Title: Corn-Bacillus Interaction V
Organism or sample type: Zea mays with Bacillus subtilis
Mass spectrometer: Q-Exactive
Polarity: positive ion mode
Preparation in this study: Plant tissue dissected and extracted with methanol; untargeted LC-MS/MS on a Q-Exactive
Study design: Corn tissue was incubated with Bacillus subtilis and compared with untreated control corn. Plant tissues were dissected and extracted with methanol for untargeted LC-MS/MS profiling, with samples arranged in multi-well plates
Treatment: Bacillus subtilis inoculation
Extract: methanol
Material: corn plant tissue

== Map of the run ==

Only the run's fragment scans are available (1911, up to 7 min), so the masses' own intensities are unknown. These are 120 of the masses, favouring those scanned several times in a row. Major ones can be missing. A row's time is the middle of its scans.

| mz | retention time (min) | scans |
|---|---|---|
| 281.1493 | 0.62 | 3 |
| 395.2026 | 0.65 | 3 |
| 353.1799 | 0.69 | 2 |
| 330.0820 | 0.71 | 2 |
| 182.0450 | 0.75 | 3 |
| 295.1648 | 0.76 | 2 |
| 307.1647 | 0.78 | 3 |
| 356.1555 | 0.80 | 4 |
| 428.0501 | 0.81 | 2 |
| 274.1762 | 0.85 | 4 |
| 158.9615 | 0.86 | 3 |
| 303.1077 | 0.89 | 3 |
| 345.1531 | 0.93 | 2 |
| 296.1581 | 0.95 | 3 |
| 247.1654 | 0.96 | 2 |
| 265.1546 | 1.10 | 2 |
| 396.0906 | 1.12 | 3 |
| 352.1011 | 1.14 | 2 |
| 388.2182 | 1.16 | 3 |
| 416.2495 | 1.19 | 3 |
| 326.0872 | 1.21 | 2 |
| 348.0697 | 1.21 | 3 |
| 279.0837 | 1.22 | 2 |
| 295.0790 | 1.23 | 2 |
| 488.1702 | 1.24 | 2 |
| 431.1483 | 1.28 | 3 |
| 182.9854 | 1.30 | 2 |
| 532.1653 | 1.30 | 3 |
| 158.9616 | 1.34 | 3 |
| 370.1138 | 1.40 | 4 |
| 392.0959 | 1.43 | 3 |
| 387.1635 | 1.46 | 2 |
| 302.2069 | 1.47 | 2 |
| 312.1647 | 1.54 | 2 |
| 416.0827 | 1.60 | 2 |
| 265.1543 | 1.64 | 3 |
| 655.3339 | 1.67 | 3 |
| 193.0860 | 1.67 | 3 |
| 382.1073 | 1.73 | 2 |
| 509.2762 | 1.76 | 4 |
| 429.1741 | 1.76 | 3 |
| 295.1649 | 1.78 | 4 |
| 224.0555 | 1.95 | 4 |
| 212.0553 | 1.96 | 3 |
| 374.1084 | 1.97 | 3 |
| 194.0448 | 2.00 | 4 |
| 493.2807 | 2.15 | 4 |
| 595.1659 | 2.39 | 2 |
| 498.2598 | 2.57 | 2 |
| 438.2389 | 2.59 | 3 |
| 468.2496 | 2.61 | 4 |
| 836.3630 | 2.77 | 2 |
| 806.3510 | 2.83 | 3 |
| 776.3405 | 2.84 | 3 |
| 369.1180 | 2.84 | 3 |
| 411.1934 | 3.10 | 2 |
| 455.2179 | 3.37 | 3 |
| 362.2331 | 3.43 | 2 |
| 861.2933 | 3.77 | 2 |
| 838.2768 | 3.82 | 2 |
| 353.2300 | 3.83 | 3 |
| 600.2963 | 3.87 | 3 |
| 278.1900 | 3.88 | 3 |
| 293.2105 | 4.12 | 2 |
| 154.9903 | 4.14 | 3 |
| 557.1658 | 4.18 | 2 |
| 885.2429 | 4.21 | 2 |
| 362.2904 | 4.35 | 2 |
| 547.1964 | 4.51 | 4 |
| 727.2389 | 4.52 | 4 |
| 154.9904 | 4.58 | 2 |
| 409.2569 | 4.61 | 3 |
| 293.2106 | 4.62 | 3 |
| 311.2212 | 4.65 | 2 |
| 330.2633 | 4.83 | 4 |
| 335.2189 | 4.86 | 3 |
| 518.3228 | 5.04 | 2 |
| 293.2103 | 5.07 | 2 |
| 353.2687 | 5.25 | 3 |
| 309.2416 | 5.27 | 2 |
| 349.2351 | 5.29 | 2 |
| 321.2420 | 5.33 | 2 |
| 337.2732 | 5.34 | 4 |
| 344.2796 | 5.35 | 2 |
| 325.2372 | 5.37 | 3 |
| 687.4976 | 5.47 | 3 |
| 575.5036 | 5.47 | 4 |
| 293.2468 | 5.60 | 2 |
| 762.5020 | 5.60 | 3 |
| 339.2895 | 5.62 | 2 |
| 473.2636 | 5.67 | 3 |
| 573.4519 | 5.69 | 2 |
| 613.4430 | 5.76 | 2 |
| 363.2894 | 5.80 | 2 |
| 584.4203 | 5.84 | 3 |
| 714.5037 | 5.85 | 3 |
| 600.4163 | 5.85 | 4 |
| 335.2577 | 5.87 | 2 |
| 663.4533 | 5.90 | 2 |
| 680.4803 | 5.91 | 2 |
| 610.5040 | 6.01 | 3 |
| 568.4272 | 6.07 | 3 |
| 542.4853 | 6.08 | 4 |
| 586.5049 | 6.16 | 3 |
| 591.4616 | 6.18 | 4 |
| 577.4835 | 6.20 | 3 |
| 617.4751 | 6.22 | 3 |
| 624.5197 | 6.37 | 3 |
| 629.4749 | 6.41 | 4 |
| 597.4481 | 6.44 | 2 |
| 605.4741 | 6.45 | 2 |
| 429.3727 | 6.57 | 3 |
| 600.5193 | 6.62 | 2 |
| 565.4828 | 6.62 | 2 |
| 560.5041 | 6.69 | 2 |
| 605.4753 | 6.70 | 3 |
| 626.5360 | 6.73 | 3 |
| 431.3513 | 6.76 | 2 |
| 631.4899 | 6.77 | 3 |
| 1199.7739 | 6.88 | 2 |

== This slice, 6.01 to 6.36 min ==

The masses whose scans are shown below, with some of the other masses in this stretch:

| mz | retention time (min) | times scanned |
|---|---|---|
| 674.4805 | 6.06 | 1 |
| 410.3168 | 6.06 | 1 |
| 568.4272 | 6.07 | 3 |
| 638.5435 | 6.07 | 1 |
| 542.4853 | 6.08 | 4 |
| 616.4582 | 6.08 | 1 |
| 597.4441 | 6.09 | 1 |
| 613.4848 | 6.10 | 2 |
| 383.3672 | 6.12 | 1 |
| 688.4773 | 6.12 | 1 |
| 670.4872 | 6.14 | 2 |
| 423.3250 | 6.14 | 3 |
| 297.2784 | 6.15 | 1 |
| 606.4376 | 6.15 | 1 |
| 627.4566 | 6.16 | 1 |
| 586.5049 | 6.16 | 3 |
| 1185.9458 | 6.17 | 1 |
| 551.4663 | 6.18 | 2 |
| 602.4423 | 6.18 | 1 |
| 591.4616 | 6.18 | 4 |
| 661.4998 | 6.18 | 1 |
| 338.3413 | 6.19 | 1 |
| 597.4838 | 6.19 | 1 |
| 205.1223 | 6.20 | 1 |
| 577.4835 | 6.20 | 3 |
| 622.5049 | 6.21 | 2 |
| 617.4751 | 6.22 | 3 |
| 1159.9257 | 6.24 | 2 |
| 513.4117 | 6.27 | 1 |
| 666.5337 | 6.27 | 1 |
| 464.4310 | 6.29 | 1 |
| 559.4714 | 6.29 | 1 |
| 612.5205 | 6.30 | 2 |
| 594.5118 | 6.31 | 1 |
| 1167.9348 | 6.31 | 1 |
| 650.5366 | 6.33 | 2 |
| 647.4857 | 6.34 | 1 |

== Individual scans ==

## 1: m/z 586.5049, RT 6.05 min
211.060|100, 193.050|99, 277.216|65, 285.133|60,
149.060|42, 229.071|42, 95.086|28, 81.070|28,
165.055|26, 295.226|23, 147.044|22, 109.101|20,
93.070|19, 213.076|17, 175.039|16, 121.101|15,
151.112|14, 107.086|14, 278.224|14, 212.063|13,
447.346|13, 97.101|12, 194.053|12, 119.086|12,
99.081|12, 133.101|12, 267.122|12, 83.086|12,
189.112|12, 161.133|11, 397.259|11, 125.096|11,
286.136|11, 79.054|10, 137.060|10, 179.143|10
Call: Best ion formula, uncertain: C34H68NO6+. The call may need more than this one scan. Confidence 0.61.
Peak formulas, by exact mass:
79.054 C6H7+
81.070 C6H9+
83.086 C6H11+
93.070 C7H9+
95.086 C7H11+
97.101 C7H13+
99.081 C6H11O+
107.086 C8H11+
109.101 C8H13+
119.086 C9H11+
121.101 C9H13+
125.096 C8H13O+
133.101 C10H13+
137.060 C8H9O2+
147.044 C9H7O2+
149.060 C9H9O2+
151.112 C10H15O+
161.133 C12H17+
165.055 C9H9O3+
179.143 C12H19O+
189.112 C9H17O4+
213.076 C10H13O5+
277.216 C18H29O2+
278.224 C18H30O2+•
295.226 C18H31O3+

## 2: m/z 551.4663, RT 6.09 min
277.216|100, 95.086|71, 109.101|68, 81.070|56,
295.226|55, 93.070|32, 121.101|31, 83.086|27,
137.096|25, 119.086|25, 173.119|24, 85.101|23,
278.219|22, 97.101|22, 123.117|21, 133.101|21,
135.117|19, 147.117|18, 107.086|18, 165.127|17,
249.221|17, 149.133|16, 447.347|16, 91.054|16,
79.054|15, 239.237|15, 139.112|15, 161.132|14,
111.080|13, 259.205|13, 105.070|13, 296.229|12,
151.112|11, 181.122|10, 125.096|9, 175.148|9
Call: Best ion formula, uncertain: C34H63O5+. Confidence 0.68.
Peak formulas, by exact mass:
79.054 C6H7+
81.070 C6H9+
83.086 C6H11+
85.101 C6H13+
91.054 C7H7+
93.070 C7H9+
95.086 C7H11+
97.101 C7H13+
105.070 C8H9+
107.086 C8H11+
109.101 C8H13+
111.080 C7H11O+
119.086 C9H11+
121.101 C9H13+
123.117 C9H15+
125.096 C8H13O+
133.101 C10H13+
135.117 C10H15+
137.096 C9H13O+
139.112 C9H15O+
147.117 C11H15+
149.133 C11H17+
151.112 C10H15O+
161.132 C12H17+
165.127 C11H17O+
175.148 C13H19+
181.122 C11H17O2+
239.237 C16H31O+
249.221 C17H29O+
259.205 C18H27O+
277.216 C18H29O2+
295.226 C18H31O3+

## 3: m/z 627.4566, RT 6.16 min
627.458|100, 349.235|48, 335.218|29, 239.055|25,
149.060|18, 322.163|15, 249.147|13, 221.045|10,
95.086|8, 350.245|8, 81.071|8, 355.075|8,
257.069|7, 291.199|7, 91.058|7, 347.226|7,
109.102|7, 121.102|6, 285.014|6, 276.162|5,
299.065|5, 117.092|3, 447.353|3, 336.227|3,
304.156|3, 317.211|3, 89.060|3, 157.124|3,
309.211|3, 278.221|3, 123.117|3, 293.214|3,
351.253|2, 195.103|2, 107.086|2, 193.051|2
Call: Best ion formula, uncertain: C39H63O6+. This scan alone may not settle the call.

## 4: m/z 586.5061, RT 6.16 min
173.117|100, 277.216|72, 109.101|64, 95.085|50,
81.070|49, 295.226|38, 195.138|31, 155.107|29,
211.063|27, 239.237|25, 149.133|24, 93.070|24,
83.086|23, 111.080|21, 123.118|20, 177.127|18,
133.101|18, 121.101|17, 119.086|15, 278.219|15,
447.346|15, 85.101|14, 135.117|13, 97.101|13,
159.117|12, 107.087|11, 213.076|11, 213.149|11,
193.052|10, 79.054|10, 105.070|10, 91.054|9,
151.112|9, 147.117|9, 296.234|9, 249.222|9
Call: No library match. Tentative formulas, best first: C34H68NO6+ 0.51. Top candidate: [M+NH4]+ of C34H64O6. If C34H68NO6+: fragment formulas: 295.226 C18H31O3+, 277.216 C18H29O2+, 249.222 C17H29O+, 239.237 C16H31O+, 213.149 C12H21O3+, 213.076 C10H13O5+, 195.138 C12H19O2+, 177.127 C12H17O+, 173.117 C9H17O3+, 159.117 C12H15+, 155.107 C9H15O2+, 151.112 C10H15O+, 149.133 C11H17+, 147.117 C11H15+, 135.117 C10H15+, 133.101 C10H13+, 121.101 C9H13+, 119.086 C9H11+, 111.080 C7H11O+, 109.101 C8H13+, 107.087 C8H11+, 105.070 C8H9+, 97.101 C7H13+, 95.085 C7H11+, 93.070 C7H9+, 91.054 C7H7+, 85.101 C6H13+, 83.086 C6H11+, 81.070 C6H9+, 79.054 C6H7+.

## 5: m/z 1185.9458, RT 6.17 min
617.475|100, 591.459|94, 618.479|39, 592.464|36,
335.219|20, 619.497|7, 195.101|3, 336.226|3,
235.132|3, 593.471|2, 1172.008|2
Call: Best ion formula, uncertain: C72H129O12+. Another ion of the same compound would help confirm this. Much of the strong signal is not assigned to this ion.

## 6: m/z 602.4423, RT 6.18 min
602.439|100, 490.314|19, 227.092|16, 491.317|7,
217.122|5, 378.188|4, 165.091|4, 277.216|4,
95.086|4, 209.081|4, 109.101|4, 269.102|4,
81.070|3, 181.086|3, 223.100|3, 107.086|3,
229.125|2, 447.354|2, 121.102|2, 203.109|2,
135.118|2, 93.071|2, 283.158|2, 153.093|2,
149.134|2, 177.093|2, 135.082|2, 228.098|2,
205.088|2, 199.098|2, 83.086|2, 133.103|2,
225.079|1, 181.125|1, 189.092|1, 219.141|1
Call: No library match. No formula scored well. Small ions: 135.082 C9H11O+, 121.102 C9H13+, 109.101 C8H13+, 107.086 C8H11+, 95.086 C7H11+, 93.071 C7H9+, 83.086 C6H11+, 81.070 C6H9+.

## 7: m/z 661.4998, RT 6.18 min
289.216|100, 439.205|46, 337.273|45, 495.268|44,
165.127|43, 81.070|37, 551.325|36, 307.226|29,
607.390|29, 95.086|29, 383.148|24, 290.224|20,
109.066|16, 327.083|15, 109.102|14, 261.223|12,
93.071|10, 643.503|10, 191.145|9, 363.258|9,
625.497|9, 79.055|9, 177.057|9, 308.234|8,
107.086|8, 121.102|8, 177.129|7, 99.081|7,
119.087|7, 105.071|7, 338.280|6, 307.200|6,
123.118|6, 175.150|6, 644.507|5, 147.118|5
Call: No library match. No formula scored well. Small ions: 147.118 C11H15+, 121.102 C9H13+, 119.087 C9H11+, 109.102 C8H13+, 109.066 C7H9O+, 107.086 C8H11+, 99.081 C6H11O+, 95.086 C7H11+, 93.071 C7H9+, 81.070 C6H9+, 79.055 C6H7+.

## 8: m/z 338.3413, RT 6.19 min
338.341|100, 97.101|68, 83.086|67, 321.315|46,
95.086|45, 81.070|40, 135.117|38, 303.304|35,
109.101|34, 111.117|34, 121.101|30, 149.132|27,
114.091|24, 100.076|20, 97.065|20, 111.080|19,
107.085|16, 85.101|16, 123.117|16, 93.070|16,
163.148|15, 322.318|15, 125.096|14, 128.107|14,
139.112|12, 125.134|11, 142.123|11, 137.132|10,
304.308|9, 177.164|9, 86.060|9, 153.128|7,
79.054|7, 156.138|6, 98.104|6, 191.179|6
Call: Likely formula C22H43NO ([M+H]+, ion C22H44NO+). Confidence 0.98. Likely class: Fatty Acyls.
Peak formulas, by exact mass:
79.054 C6H7+
81.070 C6H9+
83.086 C6H11+
85.101 C6H13+
86.060 C4H8NO+
93.070 C7H9+
95.086 C7H11+
97.065 C6H9O+
97.101 C7H13+
100.076 C5H10NO+
107.085 C8H11+
109.101 C8H13+
111.080 C7H11O+
111.117 C8H15+
114.091 C6H12NO+
121.101 C9H13+
123.117 C9H15+
125.096 C8H13O+
128.107 C7H14NO+
135.117 C10H15+
137.132 C10H17+
139.112 C9H15O+
142.123 C8H16NO+
149.132 C11H17+
153.128 C10H17O+
156.138 C9H18NO+
163.148 C12H19+
177.164 C13H21+
303.304 C22H39+
321.315 C22H41O+
338.341 precursor

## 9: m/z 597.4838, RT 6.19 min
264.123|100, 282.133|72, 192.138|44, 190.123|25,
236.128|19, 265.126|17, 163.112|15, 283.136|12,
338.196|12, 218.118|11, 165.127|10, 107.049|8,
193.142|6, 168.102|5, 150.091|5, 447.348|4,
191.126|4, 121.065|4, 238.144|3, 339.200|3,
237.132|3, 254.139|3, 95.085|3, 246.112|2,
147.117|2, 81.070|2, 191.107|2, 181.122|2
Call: Best ion formula, uncertain: C39H65O4+. This scan alone may not settle the call. Much of the strong signal is not assigned to this ion.

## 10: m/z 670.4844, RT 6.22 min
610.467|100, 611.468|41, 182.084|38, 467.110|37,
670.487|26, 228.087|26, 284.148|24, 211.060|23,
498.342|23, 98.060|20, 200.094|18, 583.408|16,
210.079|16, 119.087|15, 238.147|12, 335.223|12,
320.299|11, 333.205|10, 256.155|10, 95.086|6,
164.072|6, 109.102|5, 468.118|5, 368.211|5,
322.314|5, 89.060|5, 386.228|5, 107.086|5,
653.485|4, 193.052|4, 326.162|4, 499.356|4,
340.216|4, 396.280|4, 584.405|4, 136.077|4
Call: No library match. No formula scored well. Neutral losses: C2H4O2 to 610.467. Small ions: 109.102 C8H13+, 95.086 C7H11+, 89.060 C4H9O2+.

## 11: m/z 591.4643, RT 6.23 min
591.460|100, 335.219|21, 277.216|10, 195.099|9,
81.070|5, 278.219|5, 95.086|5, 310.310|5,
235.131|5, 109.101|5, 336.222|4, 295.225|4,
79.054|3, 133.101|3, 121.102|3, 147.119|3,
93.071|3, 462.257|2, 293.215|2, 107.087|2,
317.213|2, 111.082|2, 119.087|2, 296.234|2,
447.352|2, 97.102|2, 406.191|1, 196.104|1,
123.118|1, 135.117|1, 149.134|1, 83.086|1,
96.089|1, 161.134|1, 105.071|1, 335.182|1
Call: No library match. No formula scored well. Small ions: 135.117 C10H15+, 133.101 C10H13+, 123.118 C9H15+, 121.102 C9H13+, 119.087 C9H11+, 109.101 C8H13+, 107.087 C8H11+, 97.102 C7H13+, 95.086 C7H11+, 93.071 C7H9+, 81.070 C6H9+, 79.054 C6H7+.

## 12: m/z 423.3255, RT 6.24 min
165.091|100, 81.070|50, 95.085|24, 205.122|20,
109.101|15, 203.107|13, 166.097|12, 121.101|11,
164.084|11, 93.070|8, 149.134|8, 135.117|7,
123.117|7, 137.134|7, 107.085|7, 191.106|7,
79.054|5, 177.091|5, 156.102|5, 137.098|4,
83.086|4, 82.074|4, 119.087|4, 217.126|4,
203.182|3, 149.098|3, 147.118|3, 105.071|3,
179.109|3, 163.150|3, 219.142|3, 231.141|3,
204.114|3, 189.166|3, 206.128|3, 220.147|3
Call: Composition C29H43O2+; not identified further. Confidence 1.00. Likely class: Prenol lipids.
Peak formulas, by exact mass:
79.054 C6H7+
81.070 C6H9+
93.070 C7H9+
95.085 C7H11+
107.085 C8H11+
109.101 C8H13+
121.101 C9H13+
123.117 C9H15+
135.117 C10H15+
164.084 C10H12O2+•
165.091 C10H13O2+
177.091 C11H13O2+
191.106 C12H15O2+
203.107 C13H15O2+
205.122 C13H17O2+

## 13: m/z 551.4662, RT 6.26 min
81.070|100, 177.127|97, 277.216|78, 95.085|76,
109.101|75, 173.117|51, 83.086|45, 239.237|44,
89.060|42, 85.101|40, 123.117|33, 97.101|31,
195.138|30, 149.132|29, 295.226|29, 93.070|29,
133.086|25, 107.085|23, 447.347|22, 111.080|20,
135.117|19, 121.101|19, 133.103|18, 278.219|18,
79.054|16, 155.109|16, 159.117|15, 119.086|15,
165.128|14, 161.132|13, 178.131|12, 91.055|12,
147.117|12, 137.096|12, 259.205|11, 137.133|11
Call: Best ion formula, uncertain: C34H63O5+. Confidence 0.68.
Peak formulas, by exact mass:
79.054 C6H7+
81.070 C6H9+
83.086 C6H11+
85.101 C6H13+
91.055 C7H7+
93.070 C7H9+
95.085 C7H11+
97.101 C7H13+
107.085 C8H11+
109.101 C8H13+
111.080 C7H11O+
119.086 C9H11+
121.101 C9H13+
123.117 C9H15+
135.117 C10H15+
137.096 C9H13O+
137.133 C10H17+
147.117 C11H15+
149.132 C11H17+
159.117 C12H15+
161.132 C12H17+
165.128 C11H17O+
173.117 C9H17O3+
177.127 C12H17O+
195.138 C12H19O2+
239.237 C16H31O+
259.205 C18H27O+
277.216 C18H29O2+
295.226 C18H31O3+

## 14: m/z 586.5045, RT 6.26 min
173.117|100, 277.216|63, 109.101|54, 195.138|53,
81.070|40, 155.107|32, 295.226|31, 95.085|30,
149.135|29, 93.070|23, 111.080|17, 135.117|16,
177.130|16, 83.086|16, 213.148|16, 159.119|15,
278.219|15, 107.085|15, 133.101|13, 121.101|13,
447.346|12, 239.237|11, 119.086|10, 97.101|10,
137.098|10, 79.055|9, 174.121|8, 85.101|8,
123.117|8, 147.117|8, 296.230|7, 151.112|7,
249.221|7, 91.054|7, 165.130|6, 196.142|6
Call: Best ion formula, uncertain: C34H68NO6+. The call may need more than this one scan. Confidence 0.52.
Peak formulas, by exact mass:
79.055 C6H7+
81.070 C6H9+
83.086 C6H11+
85.101 C6H13+
91.054 C7H7+
93.070 C7H9+
95.085 C7H11+
97.101 C7H13+
107.085 C8H11+
109.101 C8H13+
111.080 C7H11O+
119.086 C9H11+
121.101 C9H13+
123.117 C9H15+
133.101 C10H13+
135.117 C10H15+
147.117 C11H15+
151.112 C10H15O+
155.107 C9H15O2+
173.117 C9H17O3+
195.138 C12H19O2+
213.148 C12H21O3+
239.237 C16H31O+
249.221 C17H29O+
277.216 C18H29O2+
295.226 C18H31O3+

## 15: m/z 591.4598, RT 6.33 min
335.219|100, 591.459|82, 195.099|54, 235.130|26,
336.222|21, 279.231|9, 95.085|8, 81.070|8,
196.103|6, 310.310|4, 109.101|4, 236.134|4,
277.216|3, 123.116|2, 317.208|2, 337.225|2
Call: Best ion formula, uncertain: C34H64NaO6+. Confidence 0.59.
Peak formulas, by exact mass:
81.070 C6H9+
95.085 C7H11+
195.099 C9H16NaO3+
235.130 C12H20NaO3+
335.219 C18H32NaO4+
591.459 precursor

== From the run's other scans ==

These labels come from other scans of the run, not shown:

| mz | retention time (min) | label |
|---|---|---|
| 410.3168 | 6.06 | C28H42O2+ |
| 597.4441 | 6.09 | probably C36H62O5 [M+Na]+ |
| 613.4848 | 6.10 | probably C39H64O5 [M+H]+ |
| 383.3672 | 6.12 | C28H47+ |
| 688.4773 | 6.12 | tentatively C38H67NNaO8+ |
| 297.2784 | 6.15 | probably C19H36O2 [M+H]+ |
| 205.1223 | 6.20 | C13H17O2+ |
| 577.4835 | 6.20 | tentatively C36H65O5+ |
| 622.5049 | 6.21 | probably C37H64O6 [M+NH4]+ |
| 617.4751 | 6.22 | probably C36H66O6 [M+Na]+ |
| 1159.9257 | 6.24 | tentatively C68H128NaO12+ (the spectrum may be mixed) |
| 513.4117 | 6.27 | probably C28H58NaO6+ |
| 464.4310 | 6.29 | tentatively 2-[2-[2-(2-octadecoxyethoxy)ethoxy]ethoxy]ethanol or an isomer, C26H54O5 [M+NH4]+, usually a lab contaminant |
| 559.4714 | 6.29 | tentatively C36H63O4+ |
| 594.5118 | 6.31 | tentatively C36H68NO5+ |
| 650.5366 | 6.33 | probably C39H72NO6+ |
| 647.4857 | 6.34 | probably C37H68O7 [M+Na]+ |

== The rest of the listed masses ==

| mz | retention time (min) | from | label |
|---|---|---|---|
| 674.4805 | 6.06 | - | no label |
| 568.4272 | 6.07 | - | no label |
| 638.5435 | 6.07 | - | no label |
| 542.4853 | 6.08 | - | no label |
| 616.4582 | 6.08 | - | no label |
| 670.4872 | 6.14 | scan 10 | no label |
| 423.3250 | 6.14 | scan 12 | C29H43O2+ |
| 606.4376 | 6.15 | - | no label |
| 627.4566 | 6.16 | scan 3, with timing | tentatively C39H63O6+, though it may just be [M+Na]+ of the molecule that gives 622.5049 (C37H64O6) |
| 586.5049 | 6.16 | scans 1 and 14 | tentatively C34H68NO6+ |
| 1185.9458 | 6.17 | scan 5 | tentatively C72H129O12+ (the spectrum may be mixed) |
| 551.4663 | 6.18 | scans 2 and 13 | tentatively C34H63O5+ |
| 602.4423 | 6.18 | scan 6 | no label |
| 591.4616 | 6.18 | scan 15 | tentatively C34H64NaO6+ |
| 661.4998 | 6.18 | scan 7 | no label |
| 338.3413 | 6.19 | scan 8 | probably C22H43NO [M+H]+ |
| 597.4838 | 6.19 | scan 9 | tentatively C39H65O4+ (the spectrum may be mixed) |
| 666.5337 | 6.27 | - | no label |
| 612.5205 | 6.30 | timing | probably [M+NH4]+ of the molecule that gives 617.4751 (C36H66O6) |
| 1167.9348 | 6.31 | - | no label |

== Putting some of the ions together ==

- At 6.22 min, 2 masses probably come from one molecule, C36H66O6: 617.4751 [M+Na]+ and 612.5205 [M+NH4]+.